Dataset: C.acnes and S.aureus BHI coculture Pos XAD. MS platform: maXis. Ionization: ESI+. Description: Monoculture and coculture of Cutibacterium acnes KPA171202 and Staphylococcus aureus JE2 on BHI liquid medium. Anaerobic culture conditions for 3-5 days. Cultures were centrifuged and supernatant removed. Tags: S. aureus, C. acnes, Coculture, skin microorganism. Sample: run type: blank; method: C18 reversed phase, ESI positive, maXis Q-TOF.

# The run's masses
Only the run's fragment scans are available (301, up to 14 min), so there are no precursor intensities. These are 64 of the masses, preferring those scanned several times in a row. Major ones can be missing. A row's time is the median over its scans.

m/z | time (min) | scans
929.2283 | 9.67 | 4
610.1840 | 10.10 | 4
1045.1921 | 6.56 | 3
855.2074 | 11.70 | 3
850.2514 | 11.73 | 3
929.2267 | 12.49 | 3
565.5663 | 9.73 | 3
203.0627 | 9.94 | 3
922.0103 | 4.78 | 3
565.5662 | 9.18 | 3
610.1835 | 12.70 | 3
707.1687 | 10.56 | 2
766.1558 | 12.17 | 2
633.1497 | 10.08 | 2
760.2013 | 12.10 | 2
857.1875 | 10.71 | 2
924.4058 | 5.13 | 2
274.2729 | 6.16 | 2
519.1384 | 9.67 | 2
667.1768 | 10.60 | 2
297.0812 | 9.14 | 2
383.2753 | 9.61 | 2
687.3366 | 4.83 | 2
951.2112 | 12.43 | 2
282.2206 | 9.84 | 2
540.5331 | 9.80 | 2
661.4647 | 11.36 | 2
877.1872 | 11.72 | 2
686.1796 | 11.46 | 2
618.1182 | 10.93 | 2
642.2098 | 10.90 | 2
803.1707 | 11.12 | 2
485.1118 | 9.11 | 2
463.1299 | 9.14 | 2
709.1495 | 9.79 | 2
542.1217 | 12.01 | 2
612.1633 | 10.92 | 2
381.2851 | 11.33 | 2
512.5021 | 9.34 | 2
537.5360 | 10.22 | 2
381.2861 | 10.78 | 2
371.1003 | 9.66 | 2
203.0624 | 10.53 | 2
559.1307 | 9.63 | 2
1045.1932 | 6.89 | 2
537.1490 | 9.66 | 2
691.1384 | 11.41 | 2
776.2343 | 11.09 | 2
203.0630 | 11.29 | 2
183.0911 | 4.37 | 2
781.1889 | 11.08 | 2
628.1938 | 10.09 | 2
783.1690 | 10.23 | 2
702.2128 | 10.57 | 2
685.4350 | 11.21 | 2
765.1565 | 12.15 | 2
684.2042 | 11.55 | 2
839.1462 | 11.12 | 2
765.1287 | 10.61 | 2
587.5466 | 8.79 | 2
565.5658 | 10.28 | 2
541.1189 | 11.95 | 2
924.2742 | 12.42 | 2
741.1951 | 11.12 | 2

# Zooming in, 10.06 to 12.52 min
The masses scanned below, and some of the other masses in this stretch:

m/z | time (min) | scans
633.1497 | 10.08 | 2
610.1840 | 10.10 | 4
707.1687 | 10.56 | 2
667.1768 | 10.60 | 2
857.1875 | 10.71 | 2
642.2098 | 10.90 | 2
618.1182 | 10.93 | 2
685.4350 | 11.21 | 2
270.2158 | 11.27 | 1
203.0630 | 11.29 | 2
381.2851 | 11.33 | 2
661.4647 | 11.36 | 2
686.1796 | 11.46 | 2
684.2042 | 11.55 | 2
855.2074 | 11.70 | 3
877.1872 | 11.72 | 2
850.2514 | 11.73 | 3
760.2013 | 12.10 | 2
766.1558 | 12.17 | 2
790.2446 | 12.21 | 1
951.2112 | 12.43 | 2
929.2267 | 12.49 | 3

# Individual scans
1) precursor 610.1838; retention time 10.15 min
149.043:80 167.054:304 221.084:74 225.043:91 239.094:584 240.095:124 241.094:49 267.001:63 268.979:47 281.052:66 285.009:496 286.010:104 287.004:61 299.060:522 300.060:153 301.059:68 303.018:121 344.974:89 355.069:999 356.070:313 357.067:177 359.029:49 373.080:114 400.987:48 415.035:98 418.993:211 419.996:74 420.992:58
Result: Reads as siloxane background ion. Estimated probability 0.95.

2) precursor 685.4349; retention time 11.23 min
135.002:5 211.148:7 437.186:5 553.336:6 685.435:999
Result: [M+Na]+ of C42H63O4P, probably Tris(2,4-di-tert-butylphenyl)phosphate, CC(C)(C)c1ccc(OP(=O)(Oc2ccc(C(C)(C)C)cc2C(C)(C)C)Oc2ccc(C(C)(C)C)cc2C(C)(C)C)c(C(C)(C)C)c1. Another ion of the same compound would help confirm this. Estimated probability 0.78.
Peak assignments:
211.148 C16H19+
685.435 precursor

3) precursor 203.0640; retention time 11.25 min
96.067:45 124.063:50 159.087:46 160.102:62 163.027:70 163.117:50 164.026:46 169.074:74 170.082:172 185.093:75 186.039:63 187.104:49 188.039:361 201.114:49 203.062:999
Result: Ion formula probably C11H11N2S+. A better scan would help confirm this.

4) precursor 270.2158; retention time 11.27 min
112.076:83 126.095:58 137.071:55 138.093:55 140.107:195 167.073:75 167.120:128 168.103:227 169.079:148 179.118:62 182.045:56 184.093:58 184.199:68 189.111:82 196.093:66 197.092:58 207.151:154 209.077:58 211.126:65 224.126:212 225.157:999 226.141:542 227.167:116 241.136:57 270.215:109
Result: Ion formula probably C14H28N3O2+. A better scan would help confirm this. Much of the strong signal is not assigned to this ion.

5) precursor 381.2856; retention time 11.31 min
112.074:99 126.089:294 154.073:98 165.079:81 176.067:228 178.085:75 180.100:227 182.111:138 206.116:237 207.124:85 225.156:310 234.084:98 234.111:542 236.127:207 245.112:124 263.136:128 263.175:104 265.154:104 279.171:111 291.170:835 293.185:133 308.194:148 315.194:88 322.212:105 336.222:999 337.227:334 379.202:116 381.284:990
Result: C20H37N4O3+; most likely C20H36N4O3 as [M+H]+. No structure assigned. Much of the strong signal is not assigned to this ion.

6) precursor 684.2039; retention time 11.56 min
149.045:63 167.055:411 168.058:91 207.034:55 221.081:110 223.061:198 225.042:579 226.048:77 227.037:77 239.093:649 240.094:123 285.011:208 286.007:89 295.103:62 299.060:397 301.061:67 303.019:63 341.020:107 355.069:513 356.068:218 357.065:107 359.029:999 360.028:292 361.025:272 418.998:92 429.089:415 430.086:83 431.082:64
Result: Reads as siloxane background ion. Estimated probability 0.95.

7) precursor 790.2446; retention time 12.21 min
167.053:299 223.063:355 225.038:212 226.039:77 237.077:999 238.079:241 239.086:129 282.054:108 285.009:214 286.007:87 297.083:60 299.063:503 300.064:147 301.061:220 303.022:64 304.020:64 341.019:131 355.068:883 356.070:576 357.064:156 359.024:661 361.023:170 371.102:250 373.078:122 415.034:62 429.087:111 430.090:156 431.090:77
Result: Reads as siloxane background ion. Estimated probability 0.95.

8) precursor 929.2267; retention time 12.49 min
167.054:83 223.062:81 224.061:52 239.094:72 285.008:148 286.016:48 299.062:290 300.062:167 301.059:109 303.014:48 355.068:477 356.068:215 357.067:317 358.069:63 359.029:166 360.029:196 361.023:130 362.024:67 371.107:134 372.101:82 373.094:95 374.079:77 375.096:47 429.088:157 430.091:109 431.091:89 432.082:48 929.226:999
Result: Reads as siloxane background ion. Estimated probability 0.95.

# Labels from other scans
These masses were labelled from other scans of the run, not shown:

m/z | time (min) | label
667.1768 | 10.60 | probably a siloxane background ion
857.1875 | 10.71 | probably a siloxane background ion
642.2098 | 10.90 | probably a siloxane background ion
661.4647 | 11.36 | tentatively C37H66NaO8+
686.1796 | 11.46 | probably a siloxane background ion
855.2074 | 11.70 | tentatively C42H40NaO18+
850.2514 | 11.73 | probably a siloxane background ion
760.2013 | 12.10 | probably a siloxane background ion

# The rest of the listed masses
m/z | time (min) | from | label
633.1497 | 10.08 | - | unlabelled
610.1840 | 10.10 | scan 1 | probably a siloxane background ion
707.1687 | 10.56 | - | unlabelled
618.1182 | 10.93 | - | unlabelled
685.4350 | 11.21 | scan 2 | likely Tris(2,4-di-tert-butylphenyl)phosphate, C42H63O4P [M+Na]+, usually a lab contaminant
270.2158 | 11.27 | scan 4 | tentatively C14H28N3O2+ (the spectrum may be mixed)
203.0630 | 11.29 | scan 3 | tentatively C11H11N2S+
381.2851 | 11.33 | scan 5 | probably C20H36N4O3 [M+H]+ (the spectrum may be mixed)
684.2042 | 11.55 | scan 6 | probably a siloxane background ion
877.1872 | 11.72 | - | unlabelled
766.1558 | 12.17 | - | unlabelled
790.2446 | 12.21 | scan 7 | probably a siloxane background ion
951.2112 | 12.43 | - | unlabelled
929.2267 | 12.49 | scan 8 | probably a siloxane background ion